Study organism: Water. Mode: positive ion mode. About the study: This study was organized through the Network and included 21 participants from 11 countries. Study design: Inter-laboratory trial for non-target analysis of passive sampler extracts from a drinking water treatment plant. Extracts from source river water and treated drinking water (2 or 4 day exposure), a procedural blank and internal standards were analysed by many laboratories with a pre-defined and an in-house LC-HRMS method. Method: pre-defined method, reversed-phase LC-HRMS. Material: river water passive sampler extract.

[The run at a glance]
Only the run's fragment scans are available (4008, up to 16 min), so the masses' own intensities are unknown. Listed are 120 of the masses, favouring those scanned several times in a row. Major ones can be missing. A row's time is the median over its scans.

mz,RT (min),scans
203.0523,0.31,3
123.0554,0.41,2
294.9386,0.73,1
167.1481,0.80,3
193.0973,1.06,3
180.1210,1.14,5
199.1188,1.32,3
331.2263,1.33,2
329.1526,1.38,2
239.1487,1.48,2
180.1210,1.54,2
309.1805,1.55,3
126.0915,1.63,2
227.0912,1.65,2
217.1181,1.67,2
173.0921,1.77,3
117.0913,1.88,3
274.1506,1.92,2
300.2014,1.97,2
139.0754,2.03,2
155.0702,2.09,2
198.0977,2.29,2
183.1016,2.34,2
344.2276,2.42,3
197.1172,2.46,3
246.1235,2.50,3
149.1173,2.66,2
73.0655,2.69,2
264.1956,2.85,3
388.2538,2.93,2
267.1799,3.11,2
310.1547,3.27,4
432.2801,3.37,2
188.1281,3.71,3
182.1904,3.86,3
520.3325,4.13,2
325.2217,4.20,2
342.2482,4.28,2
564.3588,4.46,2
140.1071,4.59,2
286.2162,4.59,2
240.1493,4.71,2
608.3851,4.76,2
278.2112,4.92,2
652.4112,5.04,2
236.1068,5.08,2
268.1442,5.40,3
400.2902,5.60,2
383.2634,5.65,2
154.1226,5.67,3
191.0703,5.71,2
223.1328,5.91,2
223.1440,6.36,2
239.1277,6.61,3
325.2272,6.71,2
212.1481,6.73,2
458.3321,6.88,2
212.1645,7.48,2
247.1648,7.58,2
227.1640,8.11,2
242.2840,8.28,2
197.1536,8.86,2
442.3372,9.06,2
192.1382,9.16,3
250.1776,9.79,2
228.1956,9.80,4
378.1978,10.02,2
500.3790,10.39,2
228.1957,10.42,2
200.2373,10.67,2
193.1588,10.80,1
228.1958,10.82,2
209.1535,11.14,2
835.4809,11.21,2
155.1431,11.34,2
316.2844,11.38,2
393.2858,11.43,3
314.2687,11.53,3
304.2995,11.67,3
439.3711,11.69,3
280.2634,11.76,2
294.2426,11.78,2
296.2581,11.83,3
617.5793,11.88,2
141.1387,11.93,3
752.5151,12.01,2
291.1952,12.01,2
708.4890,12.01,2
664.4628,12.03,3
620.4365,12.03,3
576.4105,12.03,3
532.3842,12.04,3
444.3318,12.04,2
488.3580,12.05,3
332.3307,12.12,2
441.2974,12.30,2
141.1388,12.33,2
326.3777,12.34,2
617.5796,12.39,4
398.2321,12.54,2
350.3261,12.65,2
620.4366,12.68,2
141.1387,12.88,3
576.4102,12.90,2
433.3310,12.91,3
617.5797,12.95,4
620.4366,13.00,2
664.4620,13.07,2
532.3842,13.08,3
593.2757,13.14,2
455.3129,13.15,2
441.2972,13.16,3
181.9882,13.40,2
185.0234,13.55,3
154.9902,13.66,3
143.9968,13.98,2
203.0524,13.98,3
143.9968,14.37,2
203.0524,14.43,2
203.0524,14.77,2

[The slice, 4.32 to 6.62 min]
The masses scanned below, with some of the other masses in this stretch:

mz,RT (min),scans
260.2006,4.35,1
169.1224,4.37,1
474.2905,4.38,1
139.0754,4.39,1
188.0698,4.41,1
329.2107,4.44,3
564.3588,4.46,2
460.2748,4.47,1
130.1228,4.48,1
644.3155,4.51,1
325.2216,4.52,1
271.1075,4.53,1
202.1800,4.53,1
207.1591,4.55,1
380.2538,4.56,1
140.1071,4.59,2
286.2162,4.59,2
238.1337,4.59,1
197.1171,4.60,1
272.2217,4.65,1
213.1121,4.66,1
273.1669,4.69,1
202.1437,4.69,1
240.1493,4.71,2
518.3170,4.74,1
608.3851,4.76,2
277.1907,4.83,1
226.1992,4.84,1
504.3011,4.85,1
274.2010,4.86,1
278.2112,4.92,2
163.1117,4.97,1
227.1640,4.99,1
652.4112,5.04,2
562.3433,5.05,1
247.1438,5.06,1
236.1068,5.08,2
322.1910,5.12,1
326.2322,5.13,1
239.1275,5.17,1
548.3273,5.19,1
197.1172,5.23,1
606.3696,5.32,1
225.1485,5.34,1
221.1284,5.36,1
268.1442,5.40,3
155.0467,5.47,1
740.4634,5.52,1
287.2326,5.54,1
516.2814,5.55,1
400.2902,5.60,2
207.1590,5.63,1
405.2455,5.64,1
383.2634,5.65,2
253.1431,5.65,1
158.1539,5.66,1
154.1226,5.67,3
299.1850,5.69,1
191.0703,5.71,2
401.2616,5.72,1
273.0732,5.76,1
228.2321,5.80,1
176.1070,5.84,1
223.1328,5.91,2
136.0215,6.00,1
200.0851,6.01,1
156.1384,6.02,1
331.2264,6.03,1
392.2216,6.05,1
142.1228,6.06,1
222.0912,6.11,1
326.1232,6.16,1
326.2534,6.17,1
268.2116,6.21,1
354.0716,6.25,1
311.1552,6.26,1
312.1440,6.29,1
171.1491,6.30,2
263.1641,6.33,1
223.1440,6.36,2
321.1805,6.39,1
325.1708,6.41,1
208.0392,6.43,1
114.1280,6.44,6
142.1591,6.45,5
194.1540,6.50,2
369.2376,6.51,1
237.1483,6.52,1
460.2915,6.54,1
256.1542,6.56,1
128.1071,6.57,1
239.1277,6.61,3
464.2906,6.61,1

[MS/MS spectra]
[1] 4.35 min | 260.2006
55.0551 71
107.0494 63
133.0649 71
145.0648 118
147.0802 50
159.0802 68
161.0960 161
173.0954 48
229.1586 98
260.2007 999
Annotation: Likely formula C17H25NO ([M+H]+, ion C17H26NO+). Estimated probability 0.93.
Peak assignments: 260.2007 = precursor | 229.1586 = C16H21O+ (loss of CH5N) | 161.0960 = C11H13O+ (loss of C6H13N) | 159.0802 = C11H11O+ | 147.0802 = C10H11O+ | 145.0648 = C10H9O+ | 133.0649 = C9H9O+ | 107.0494 = C7H7O+ | 55.0551 = C4H7+

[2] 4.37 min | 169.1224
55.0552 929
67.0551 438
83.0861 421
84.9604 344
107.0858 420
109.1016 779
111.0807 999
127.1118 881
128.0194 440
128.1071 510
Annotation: The ion is C10H17O2+. Estimated probability 1.00.
Peak assignments: 127.1118 = C8H15O+ (loss of C2H2O) | 111.0807 = C7H11O+ (loss of C3H6O) | 109.1016 = C8H13+ (loss of C2H4O2) | 107.0858 = C8H11+ (loss of C2H6O2) | 83.0861 = C6H11+ (loss of C4H6O2) | 67.0551 = C5H7+ | 55.0552 = C4H7+

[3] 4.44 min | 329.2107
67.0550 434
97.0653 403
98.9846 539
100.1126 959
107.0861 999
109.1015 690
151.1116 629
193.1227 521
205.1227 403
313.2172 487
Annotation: The ion is C21H29O3+. Estimated probability 0.98.
Peak assignments: 205.1227 = C13H17O2+ | 193.1227 = C12H17O2+ | 151.1116 = C10H15O+ | 109.1015 = C8H13+ | 107.0861 = C8H11+ | 97.0653 = C6H9O+ | 67.0550 = C5H7+

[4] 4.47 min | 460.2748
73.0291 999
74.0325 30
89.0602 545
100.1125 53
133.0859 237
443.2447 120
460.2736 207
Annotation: Likely formula C19H38O11 ([M+NH4]+, ion C19H42NO11+). Estimated probability 0.94. Class: Carboxylic acids and derivatives.
Chance of each structure for C19H38O11 [M+NH4]+: O=COCCOCCOCCOCCOCCOCCOCCOCCOCCO (in silico): 0.21 | not listed: 0.79
Peak assignments: 460.2736 = precursor | 133.0859 = C6H13O3+ | 89.0602 = C4H9O2+ | 73.0291 = C3H5O2+

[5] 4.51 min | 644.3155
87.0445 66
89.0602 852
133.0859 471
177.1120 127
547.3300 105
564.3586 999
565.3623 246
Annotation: Fragments with one fitting formula: 133.0859 C6H13O3+, 89.0602 C4H9O2+, 87.0445 C4H7O2+. Often a marker: 133.0859 (polyethylene glycol unit), 89.0602 (polyethylene glycol unit); isomers are possible.

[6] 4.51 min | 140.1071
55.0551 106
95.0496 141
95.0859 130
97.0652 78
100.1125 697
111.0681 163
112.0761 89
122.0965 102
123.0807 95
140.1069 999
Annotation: The ion is C8H14NO+. Estimated probability 0.95.
Peak assignments: 140.1069 = precursor | 123.0807 = C8H11O+ (loss of NH3) | 122.0965 = C8H12N+ (loss of H2O) | 112.0761 = C6H10NO+ (loss of C2H4) | 97.0652 = C6H9O+ (loss of C2H5N) | 95.0859 = C7H11+ (loss of CH3NO) | 95.0496 = C6H7O+ (loss of C2H7N) | 55.0551 = C4H7+ (loss of C4H7NO)

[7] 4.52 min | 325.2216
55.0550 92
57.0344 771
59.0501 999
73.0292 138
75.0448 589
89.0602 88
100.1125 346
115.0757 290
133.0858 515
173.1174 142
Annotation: Likely formula C15H32O7 ([M+H]+, ion C15H33O7+). Estimated probability 0.89.
Chance of each structure for C15H32O7 [M+H]+: CC(O)COCC(COCC(C)OCC(C)O)OCC(C)O: 0.12 | CC(O)COC(C)COCC(O)COC(C)COC(C)CO: 0.05 | not listed: 0.83
Peak assignments: 173.1174 = C9H17O3+ | 133.0858 = C6H13O3+ | 115.0757 = C6H11O2+ | 89.0602 = C4H9O2+ | 75.0448 = C3H7O2+ | 73.0292 = C3H5O2+ | 59.0501 = C3H7O+ | 57.0344 = C3H5O+ | 55.0550 = C4H7+

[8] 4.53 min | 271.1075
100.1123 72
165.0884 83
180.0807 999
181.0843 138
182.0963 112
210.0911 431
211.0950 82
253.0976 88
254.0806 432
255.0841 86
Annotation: 10,11-Dihydro-10,11-dihydroxycarbamazepine, C15H14N2O3, [M+H]+, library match (level 2). SMILES NC(=O)N1c2ccccc2C(O)C(O)c2ccccc21 Stereochemistry is not determined.
Peak assignments: 253.0976 = C15H13N2O2+ (loss of H2O) | 210.0911 = C14H12NO+ (loss of CH3NO2) | 182.0963 = C13H12N+ (loss of C2H3NO3) | 180.0807 = C13H10N+ (loss of C2H5NO3)

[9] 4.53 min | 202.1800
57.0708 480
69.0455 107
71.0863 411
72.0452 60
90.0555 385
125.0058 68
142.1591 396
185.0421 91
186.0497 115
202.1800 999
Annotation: Likely formula C11H23NO2 ([M+H]+, ion C11H24NO2+). Estimated probability 0.95. Class: Carboxylic acids and derivatives.
Peak assignments: 202.1800 = precursor | 142.1591 = C9H20N+ (loss of C2H4O2) | 90.0555 = C3H8NO2+ | 72.0452 = C3H6NO+ | 71.0863 = C5H11+ | 57.0708 = C4H9+

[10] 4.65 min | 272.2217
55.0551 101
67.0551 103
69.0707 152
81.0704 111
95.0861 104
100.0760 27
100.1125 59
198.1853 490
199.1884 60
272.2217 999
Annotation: The ion is C15H30NO3+. Estimated probability 0.99.
Peak assignments: 272.2217 = precursor | 198.1853 = C12H24NO+ (loss of C3H6O2) | 100.1125 = C6H14N+ | 100.0760 = C5H10NO+ | 95.0861 = C7H11+ | 81.0704 = C6H9+ | 69.0707 = C5H9+ | 67.0551 = C5H7+ | 55.0551 = C4H7+

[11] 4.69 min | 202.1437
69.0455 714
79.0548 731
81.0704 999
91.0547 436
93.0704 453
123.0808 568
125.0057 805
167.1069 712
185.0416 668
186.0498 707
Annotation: Likely formula C10H16O3 ([M+NH4]+, ion C10H20NO3+). Estimated probability 0.97.
Peak assignments: 167.1069 = C10H15O2+ (loss of H2O + NH3) | 123.0808 = C8H11O+ | 93.0704 = C7H9+ | 91.0547 = C7H7+ | 81.0704 = C6H9+ | 79.0548 = C6H7+

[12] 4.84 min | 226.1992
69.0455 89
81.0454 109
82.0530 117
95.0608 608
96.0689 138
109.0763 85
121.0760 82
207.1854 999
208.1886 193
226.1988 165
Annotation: Likely formula C13H24N2O ([M+H]+, ion C13H25N2O+). The selected precursor is its M+1 isotope peak. Estimated probability 0.93.

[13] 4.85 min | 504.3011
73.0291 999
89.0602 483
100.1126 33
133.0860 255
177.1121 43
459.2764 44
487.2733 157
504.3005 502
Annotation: Likely formula C21H42O12 ([M+NH4]+, ion C21H46NO12+). Estimated probability 0.92.
Peak assignments: 504.3005 = precursor | 177.1121 = C8H17O4+ | 133.0860 = C6H13O3+ | 89.0602 = C4H9O2+ | 73.0291 = C3H5O2+

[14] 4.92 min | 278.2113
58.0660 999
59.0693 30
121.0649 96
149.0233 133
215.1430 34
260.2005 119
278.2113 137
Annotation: [M+H]+ of C17H27NO2: Venlafaxine, COc1ccc(C(CN(C)C)C2(O)CCCCC2)cc1. Estimated probability 0.94.
Chance of each structure for C17H27NO2 [M+H]+: Venlafaxine, COc1ccc(C(CN(C)C)C2(O)CCCCC2)cc1: 0.94 | not listed: 0.06
Peak assignments: 278.2113 = precursor | 260.2005 = C17H26NO+ (loss of H2O) | 121.0649 = C8H9O+ | 58.0660 = C3H8N+ dimethyliminium

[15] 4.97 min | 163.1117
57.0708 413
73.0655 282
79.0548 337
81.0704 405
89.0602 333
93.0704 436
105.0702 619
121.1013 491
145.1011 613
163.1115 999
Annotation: The ion is C11H15O+. Estimated probability 1.00.
Peak assignments: 163.1115 = precursor | 145.1011 = C11H13+ (loss of H2O) | 121.1013 = C9H13+ (loss of C2H2O) | 105.0702 = C8H9+ (loss of C3H6O) | 93.0704 = C7H9+ (loss of C4H6O) | 81.0704 = C6H9+ (loss of C5H6O) | 79.0548 = C6H7+ (loss of C5H8O) | 73.0655 = C4H9O+ (loss of C7H6) | 57.0708 = C4H9+

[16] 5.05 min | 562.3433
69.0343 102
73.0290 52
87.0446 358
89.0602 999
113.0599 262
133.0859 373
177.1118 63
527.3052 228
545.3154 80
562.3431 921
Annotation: Likely formula C24H48O13 ([M+NH4]+, ion C24H52NO13+). Estimated probability 0.91.
Chance of each structure for C24H48O13 [M+NH4]+: COC(=O)CCOCCOCCOCCOCCOCCOCCOCCOCCOCCOCCO: 0.40 | O=C(O)CCCOCCOCCOCCOCCOCCOCCOCCOCCOCCOCCO (in silico): 0.04 | not listed: 0.56
Peak assignments: 562.3431 = precursor | 177.1118 = C8H17O4+ | 133.0859 = C6H13O3+ | 113.0599 = C6H9O2+ | 89.0602 = C4H9O2+ | 87.0446 = C4H7O2+ | 73.0290 = C3H5O2+ | 69.0343 = C4H5O+

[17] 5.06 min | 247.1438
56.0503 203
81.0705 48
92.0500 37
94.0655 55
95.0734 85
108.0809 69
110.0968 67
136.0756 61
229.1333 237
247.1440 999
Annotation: The ion is C14H19N2O2+. Estimated probability 1.00.
Peak assignments: 247.1440 = precursor | 229.1333 = C14H17N2O+ (loss of H2O) | 136.0756 = C8H10NO+ | 110.0968 = C7H12N+ | 108.0809 = C7H10N+ | 94.0655 = C6H8N+ | 92.0500 = C6H6N+ | 81.0705 = C6H9+ | 56.0503 = C3H6N+

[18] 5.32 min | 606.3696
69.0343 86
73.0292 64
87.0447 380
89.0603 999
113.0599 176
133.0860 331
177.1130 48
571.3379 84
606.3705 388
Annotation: Likely formula C26H52O14 ([M+NH4]+, ion C26H56NO14+). Estimated probability 0.96.
Chance of each structure for C26H52O14 [M+NH4]+: COC(=O)CCOCCOCCOCCOCCOCCOCCOCCOCCOCCOCCOCCO: 0.27 | OCCOCCOCCOCCOCCOCCOC=COCCOCCOCCOCCOCCOCCO (in silico): 0.04 | CC(=O)OCCOCCOCCOCCOCCOCCOCCOCCOCCOCCOCCOCCO (in silico): 0.03 | not listed: 0.66
Peak assignments: 606.3705 = precursor | 177.1130 = C8H17O4+ | 133.0860 = C6H13O3+ | 113.0599 = C6H9O2+ | 89.0603 = C4H9O2+ | 87.0447 = C4H7O2+ | 73.0292 = C3H5O2+ | 69.0343 = C4H5O+

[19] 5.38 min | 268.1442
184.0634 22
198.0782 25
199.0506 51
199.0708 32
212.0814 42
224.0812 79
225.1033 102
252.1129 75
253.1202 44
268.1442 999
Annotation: The ion is C16H18N3O+. Estimated probability 0.99.
Peak assignments: 268.1442 = precursor | 252.1129 = C15H14N3O+ (loss of CH4) | 225.1033 = C14H13N2O+ (loss of C2H5N) | 212.0814 = C12H10N3O+ (loss of C4H8) | 184.0634 = C11H8N2O+•

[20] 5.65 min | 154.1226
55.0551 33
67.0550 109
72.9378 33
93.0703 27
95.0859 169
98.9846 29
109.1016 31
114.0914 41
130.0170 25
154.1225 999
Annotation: The ion is C9H16NO+. Estimated probability 0.97.
Peak assignments: 154.1225 = precursor | 114.0914 = C6H12NO+ (loss of C3H4) | 109.1016 = C8H13+ (loss of CH3NO) | 95.0859 = C7H11+ (loss of C2H5NO) | 93.0703 = C7H9+ (loss of C2H7NO) | 67.0550 = C5H7+ (loss of C4H9NO) | 55.0551 = C4H7+ (loss of C5H9NO)

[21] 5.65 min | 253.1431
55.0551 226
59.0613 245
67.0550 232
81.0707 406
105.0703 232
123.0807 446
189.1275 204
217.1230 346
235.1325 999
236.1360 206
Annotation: Likely formula C14H20O4 ([M+H]+, ion C14H21O4+). Estimated probability 0.91.
Peak assignments: 235.1325 = C14H19O3+ (loss of H2O) | 217.1230 = C14H17O2+ (loss of 2 H2O) | 189.1275 = C13H17O+ (loss of CH2O2 + H2O) | 123.0807 = C8H11O+ | 105.0703 = C8H9+ | 81.0707 = C6H9+ | 67.0550 = C5H7+ | 55.0551 = C4H7+

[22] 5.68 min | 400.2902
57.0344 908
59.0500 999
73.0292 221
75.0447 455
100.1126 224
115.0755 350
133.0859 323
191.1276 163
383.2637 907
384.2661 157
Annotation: The ion is C18H42NO8+. Estimated probability 0.98.
Peak assignments: 191.1276 = C9H19O4+ | 133.0859 = C6H13O3+ | 115.0755 = C6H11O2+ | 75.0447 = C3H7O2+ | 73.0292 = C3H5O2+ | 59.0500 = C3H7O+ | 57.0344 = C3H5O+

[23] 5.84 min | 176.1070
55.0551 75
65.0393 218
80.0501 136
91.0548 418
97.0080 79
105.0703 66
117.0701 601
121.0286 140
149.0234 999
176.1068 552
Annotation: Best ion formula, uncertain: C11H14NO+. Estimated probability 0.89.
Peak assignments: 176.1068 = precursor | 117.0701 = C9H9+ (loss of C2H5NO) | 105.0703 = C8H9+ (loss of C3H5NO) | 91.0548 = C7H7+ (loss of C4H7NO) | 80.0501 = C5H6N+ (loss of C6H8O) | 65.0393 = C5H5+ | 55.0551 = C4H7+

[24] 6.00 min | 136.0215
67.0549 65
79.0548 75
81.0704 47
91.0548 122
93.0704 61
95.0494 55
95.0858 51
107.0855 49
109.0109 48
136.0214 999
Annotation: Best ion formula, uncertain: C7H6NS+. The call may need more than this one scan.

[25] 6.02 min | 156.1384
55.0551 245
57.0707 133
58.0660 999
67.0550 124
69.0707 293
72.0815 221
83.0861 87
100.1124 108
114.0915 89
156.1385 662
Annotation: The ion is C9H18NO+. Estimated probability 1.00.
Peak assignments: 156.1385 = precursor | 114.0915 = C6H12NO+ (loss of C3H6) | 100.1124 = C6H14N+ (loss of C3H4O) | 83.0861 = C6H11+ (loss of C3H7NO) | 72.0815 = C4H10N+ (loss of C5H8O) | 69.0707 = C5H9+ (loss of C4H9NO) | 67.0550 = C5H7+ (loss of C4H11NO) | 58.0660 = C3H8N+ (loss of C6H10O) | 57.0707 = C4H9+ (loss of C5H9NO) | 55.0551 = C4H7+

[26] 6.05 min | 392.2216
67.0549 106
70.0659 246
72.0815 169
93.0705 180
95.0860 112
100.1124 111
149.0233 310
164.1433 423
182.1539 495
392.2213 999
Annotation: [M]+ of C25H30NO3: Trospium, O=C(OC1CC2CCC(C1)[N+]21CCCC1)C(O)(c1ccccc1)c1ccccc1, or an isomer much like it. Estimated probability 0.96. Class: Benzene and substituted derivatives.
Chance of each structure for C25H30NO3 [M]+: Trospium, O=C(OC1CC2CCC(C1)[N+]21CCCC1)C(O)(c1ccccc1)c1ccccc1: 0.12 | not listed: 0.88
Peak assignments: 392.2213 = precursor | 182.1539 = C11H20NO+ | 164.1433 = C11H18N+ | 149.0233 = C8H5O3+ | 100.1124 = C6H14N+ | 95.0860 = C7H11+ | 93.0705 = C7H9+ | 72.0815 = C4H10N+ | 70.0659 = C4H8N+ | 67.0549 = C5H7+

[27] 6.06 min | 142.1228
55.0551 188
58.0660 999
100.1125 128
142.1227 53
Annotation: The ion is C8H16NO+. Estimated probability 0.98.
Peak assignments: 142.1227 = precursor | 100.1125 = C6H14N+ (loss of C2H2O) | 58.0660 = C3H8N+ (loss of C5H8O) | 55.0551 = C4H7+ (loss of C4H9NO)

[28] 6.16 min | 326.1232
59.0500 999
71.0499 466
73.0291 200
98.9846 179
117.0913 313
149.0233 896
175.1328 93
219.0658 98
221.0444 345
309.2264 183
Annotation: Likely formula C15H16O7 ([M+NH4]+, ion C15H20NO7+). Estimated probability 0.93.
Peak assignments: 221.0444 = C11H9O5+ | 219.0658 = C12H11O4+ | 149.0233 = C8H5O3+ | 117.0913 = C6H13O2+ | 73.0291 = C3H5O2+ | 71.0499 = C4H7O+ | 59.0500 = C3H7O+

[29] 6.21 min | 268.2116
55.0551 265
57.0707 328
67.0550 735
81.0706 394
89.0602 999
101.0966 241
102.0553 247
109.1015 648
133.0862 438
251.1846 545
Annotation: The ion is C12H30NO5+. Estimated probability 1.00. Class: Organooxygen compounds.
Peak assignments: 133.0862 = C6H13O3+ | 109.1015 = C8H13+ | 101.0966 = C6H13O+ | 89.0602 = C4H9O2+ | 81.0706 = C6H9+ | 67.0550 = C5H7+ | 57.0707 = C4H9+ | 55.0551 = C4H7+

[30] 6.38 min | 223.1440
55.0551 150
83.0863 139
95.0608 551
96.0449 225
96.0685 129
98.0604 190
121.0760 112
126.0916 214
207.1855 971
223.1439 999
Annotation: Best ion formula, uncertain: C12H19N2O2+. This ion alone may not settle the call. Estimated probability 0.84.
Peak assignments: 223.1439 = precursor | 126.0916 = C7H12NO+ (loss of C5H7NO) | 121.0760 = C7H9N2+ | 98.0604 = C5H8NO+ | 96.0449 = C5H6NO+ | 95.0608 = C5H7N2+ | 83.0863 = C6H11+ | 55.0551 = C4H7+

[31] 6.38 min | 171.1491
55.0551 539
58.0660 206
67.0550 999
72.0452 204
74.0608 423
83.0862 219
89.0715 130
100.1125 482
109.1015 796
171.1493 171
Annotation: Likely formula C9H18N2O ([M+H]+, ion C9H19N2O+). Estimated probability 0.76.
Peak assignments: 171.1493 = precursor | 109.1015 = C8H13+ (loss of CH6N2O) | 100.1125 = C6H14N+ (loss of C3H5NO) | 89.0715 = C3H9N2O+ (loss of C6H10) | 83.0862 = C6H11+ (loss of C3H8N2O) | 74.0608 = C3H8NO+ (loss of C6H11N) | 72.0452 = C3H6NO+ (loss of C6H13N) | 67.0550 = C5H7+ | 58.0660 = C3H8N+ | 55.0551 = C4H7+

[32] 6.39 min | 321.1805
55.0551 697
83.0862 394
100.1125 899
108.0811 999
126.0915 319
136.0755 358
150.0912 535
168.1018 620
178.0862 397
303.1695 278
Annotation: The ion is C17H25N2O4+. Estimated probability 0.96.
Peak assignments: 178.0862 = C10H12NO2+ | 168.1018 = C9H14NO2+ | 150.0912 = C9H12NO+ | 136.0755 = C8H10NO+ | 126.0915 = C7H12NO+ | 108.0811 = C7H10N+ | 100.1125 = C6H14N+ | 83.0862 = C6H11+ | 55.0551 = C4H7+

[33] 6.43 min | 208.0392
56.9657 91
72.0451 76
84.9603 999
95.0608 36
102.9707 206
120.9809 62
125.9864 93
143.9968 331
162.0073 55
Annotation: Likely inorganic or metal-containing ion. Estimated probability 0.80.

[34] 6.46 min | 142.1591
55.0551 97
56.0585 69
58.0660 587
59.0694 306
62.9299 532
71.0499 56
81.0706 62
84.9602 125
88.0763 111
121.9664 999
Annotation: The ion is C9H20N+. This scan alone may not settle the call. Much of the strong signal is not assigned to this ion.

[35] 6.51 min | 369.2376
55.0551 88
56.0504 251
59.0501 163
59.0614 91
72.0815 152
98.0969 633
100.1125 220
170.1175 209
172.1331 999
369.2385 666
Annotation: [M+H]+ of C19H32N2O5: Perindopril, CCCC(NC(C)C(=O)N1C(C(=O)O)CC2CCCCC21)C(=O)OCC, or an isomer much like it. Estimated probability 1.00.
Chance of each structure for C19H32N2O5 [M+H]+: Perindopril, CCCC(NC(C)C(=O)N1C(C(=O)O)CC2CCCCC21)C(=O)OCC: 0.13 | not listed: 0.87
Peak assignments: 369.2385 = precursor | 172.1331 = C9H18NO2+ | 170.1175 = C9H16NO2+ | 100.1125 = C6H14N+ | 98.0969 = C6H12N+ | 72.0815 = C4H10N+ | 59.0614 = C2H7N2+ | 59.0501 = C3H7O+ | 56.0504 = C3H6N+ | 55.0551 = C4H7+

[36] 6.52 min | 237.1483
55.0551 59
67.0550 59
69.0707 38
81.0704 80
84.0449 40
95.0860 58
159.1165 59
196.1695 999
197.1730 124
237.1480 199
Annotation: Likely formula C14H20O3 ([M+H]+, ion C14H21O3+). Much of the strong signal is not assigned to this ion.

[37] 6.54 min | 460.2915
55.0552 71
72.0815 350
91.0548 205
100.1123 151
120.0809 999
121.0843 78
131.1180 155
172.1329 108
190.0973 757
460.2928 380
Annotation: Fragments with one fitting formula: 131.1180 C6H15N2O+, 120.0809 C8H10N+, 100.1123 C6H14N+, 91.0548 C7H7+. Often a marker: 120.0809 (phenylalanine immonium), 91.0548 (benzyl or tropylium); isomers are possible.

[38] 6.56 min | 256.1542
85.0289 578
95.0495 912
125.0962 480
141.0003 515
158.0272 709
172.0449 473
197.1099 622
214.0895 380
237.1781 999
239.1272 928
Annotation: Likely formula C13H18O4 ([M+NH4]+, ion C13H22NO4+).

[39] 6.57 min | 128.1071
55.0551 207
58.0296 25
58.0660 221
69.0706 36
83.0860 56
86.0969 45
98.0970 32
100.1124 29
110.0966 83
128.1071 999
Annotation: Likely formula C7H13NO ([M+H]+, ion C7H14NO+). Estimated probability 0.88.
Chance of each structure for C7H13NO [M+H]+: azepane-1-carbaldehyde, O=CN1CCCCCC1: 0.07 | azocan-2-one, O=C1CCCCCCN1: 0.03 | not listed: 0.90
Peak assignments: 128.1071 = precursor | 110.0966 = C7H12N+ (loss of H2O) | 100.1124 = C6H14N+ (loss of CO) | 98.0970 = C6H12N+ (loss of CH2O) | 86.0969 = C5H12N+ (loss of C2H2O) | 83.0860 = C6H11+ (loss of CH3NO) | 69.0706 = C5H9+ (loss of C2H5NO) | 58.0660 = C3H8N+ (loss of C4H6O) | 58.0296 = C2H4NO+ (loss of C5H10) | 55.0551 = C4H7+ (loss of C3H7NO)

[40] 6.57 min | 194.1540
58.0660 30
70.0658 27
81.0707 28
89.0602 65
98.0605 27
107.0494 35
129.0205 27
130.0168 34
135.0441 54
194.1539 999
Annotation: Best ion formula, uncertain: C12H20NO+. The call may need more than this one scan. Estimated probability 0.83.
Chance of each structure for C12H19NO [M+H]+: 1-azatricyclo[7.3.1.05,13]tridecan-2-one, O=C1CCC2CCCC3CCCN1C32: 0.12 | not listed: 0.88
Peak assignments: 194.1539 = precursor | 107.0494 = C7H7O+ (loss of C5H13N) | 98.0605 = C5H8NO+ (loss of C7H12) | 81.0707 = C6H9+ | 70.0658 = C4H8N+ | 58.0660 = C3H8N+

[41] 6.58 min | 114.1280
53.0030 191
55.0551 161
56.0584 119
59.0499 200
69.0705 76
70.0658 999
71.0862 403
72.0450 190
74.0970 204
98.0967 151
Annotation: Best ion formula, uncertain: C7H16N+. Estimated probability 0.67.
Peak assignments: 98.0967 = C6H12N+ (loss of CH4) | 74.0970 = C4H12N+ (loss of C3H4) | 71.0862 = C5H11+ (loss of C2H5N) | 70.0658 = C4H8N+ (loss of C3H8) | 69.0705 = C5H9+ (loss of C2H7N) | 55.0551 = C4H7+ (loss of C3H9N)

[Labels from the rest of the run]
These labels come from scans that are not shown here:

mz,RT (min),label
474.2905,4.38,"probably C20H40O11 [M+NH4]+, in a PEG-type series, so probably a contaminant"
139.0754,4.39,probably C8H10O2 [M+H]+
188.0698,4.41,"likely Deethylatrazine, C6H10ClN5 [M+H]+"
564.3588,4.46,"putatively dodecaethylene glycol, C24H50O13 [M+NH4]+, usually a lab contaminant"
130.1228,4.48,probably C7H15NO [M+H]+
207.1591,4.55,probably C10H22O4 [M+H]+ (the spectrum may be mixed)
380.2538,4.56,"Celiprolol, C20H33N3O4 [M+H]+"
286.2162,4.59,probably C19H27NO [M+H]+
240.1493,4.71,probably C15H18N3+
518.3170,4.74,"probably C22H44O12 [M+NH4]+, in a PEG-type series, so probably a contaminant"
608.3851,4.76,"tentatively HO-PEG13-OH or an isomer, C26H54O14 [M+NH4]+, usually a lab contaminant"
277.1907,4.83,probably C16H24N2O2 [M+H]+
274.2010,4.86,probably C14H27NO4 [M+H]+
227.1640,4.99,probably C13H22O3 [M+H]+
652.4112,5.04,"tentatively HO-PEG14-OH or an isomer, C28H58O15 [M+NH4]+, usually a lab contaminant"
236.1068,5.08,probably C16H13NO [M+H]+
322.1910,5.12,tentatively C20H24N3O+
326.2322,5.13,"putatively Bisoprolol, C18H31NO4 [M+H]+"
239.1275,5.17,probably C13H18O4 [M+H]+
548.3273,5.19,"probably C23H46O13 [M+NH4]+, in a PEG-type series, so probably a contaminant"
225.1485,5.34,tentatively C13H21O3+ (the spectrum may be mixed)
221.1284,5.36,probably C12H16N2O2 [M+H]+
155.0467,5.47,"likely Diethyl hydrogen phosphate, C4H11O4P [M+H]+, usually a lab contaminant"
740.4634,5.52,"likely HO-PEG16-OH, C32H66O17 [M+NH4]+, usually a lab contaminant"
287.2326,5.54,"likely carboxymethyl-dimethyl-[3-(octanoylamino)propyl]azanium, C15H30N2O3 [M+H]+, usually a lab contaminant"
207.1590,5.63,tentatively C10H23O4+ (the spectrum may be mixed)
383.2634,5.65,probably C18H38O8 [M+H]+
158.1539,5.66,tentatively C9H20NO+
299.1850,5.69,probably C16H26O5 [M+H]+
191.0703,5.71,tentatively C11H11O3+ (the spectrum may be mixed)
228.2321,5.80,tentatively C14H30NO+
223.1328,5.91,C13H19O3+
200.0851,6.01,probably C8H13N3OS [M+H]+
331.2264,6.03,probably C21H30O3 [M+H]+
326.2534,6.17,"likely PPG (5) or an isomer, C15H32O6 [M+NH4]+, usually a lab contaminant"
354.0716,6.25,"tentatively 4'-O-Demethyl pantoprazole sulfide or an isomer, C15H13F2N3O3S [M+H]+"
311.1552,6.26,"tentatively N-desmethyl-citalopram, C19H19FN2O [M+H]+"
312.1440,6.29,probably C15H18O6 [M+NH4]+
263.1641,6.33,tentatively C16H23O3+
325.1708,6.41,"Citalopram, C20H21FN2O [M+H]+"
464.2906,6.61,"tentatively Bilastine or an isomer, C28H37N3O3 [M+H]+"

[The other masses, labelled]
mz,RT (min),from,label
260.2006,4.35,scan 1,probably C17H25NO [M+H]+
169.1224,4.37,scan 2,C10H17O2+
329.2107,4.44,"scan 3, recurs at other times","C21H29O3+ (perhaps background, or a peak's tail)"
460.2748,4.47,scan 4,"probably C19H38O11 [M+NH4]+, in a PEG-type series, so probably a contaminant"
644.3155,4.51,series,"probably an ethoxylated polymer, in a series with steps of C2H4O"
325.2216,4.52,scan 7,probably C15H32O7 [M+H]+
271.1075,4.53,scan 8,"putatively 10,11-Dihydro-10,11-dihydroxycarbamazepine, C15H14N2O3 [M+H]+"
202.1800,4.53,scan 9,probably C11H23NO2 [M+H]+
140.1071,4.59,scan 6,C8H14NO+
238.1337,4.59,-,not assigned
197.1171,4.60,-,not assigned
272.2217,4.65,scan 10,C15H30NO3+
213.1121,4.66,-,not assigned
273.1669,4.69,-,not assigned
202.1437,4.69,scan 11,probably C10H16O3 [M+NH4]+
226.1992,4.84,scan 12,perhaps an isotope peak of C13H25N2O+
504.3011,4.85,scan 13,"probably C21H42O12 [M+NH4]+, in a PEG-type series, so probably a contaminant"
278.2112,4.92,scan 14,"Venlafaxine, C17H27NO2 [M+H]+"
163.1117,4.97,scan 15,C11H15O+
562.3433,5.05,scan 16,"probably C24H48O13 [M+NH4]+, in a PEG-type series, so probably a contaminant"
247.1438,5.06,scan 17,C14H19N2O2+
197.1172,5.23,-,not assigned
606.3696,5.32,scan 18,"probably C26H52O14 [M+NH4]+, in a PEG-type series, so probably a contaminant"
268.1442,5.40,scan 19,C16H18N3O+
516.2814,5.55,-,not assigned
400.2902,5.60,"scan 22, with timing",probably [M+NH4]+ of the molecule that gives 383.2634 (C18H38O8)
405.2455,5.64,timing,probably [M+Na]+ of the molecule that gives 383.2634 (C18H38O8)
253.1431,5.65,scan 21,probably C14H20O4 [M+H]+
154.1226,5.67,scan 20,C9H16NO+
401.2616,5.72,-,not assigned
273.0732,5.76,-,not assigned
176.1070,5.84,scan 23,tentatively C11H14NO+
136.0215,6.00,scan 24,tentatively C7H6NS+
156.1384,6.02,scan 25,C9H18NO+
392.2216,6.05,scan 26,"Trospium or an isomer, C25H30NO3 [M]+"
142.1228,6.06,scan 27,C8H16NO+
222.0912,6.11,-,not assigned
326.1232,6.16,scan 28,probably C15H16O7 [M+NH4]+
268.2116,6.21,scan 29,C12H30NO5+
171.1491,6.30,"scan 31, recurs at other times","probably C9H18N2O [M+H]+ (perhaps background, or a peak's tail)"
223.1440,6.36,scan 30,tentatively C12H19N2O2+
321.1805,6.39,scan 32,C17H25N2O4+
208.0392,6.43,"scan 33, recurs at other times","probably an inorganic or metal-containing ion (perhaps background, or a peak's tail)"
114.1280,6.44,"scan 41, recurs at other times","tentatively C7H16N+ (perhaps background, or a peak's tail)"
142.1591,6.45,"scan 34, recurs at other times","probably C9H20N+ (the spectrum may be mixed) (perhaps background, or a peak's tail)"
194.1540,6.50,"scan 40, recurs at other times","tentatively C12H20NO+ (perhaps background, or a peak's tail)"
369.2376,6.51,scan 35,"Perindopril or an isomer, C19H32N2O5 [M+H]+"
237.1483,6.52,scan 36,probably C14H20O3 [M+H]+ (the spectrum may be mixed)
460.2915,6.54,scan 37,not assigned
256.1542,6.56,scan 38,probably C13H18O4 [M+NH4]+
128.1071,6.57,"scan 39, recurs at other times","probably C7H13NO [M+H]+ (perhaps background, or a peak's tail)"
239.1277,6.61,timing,probably [M+H]+ of the molecule that gives 256.1542 (C13H18O4)

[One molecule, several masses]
- At 5.65 min, 3 masses probably come from one molecule, C18H38O8: 383.2634 [M+H]+, 405.2455 [M+Na]+ and 400.2902 [M+NH4]+.
- At 6.56 min, 2 masses probably come from one molecule, C13H18O4: 256.1542 [M+NH4]+ and 239.1277 [M+H]+.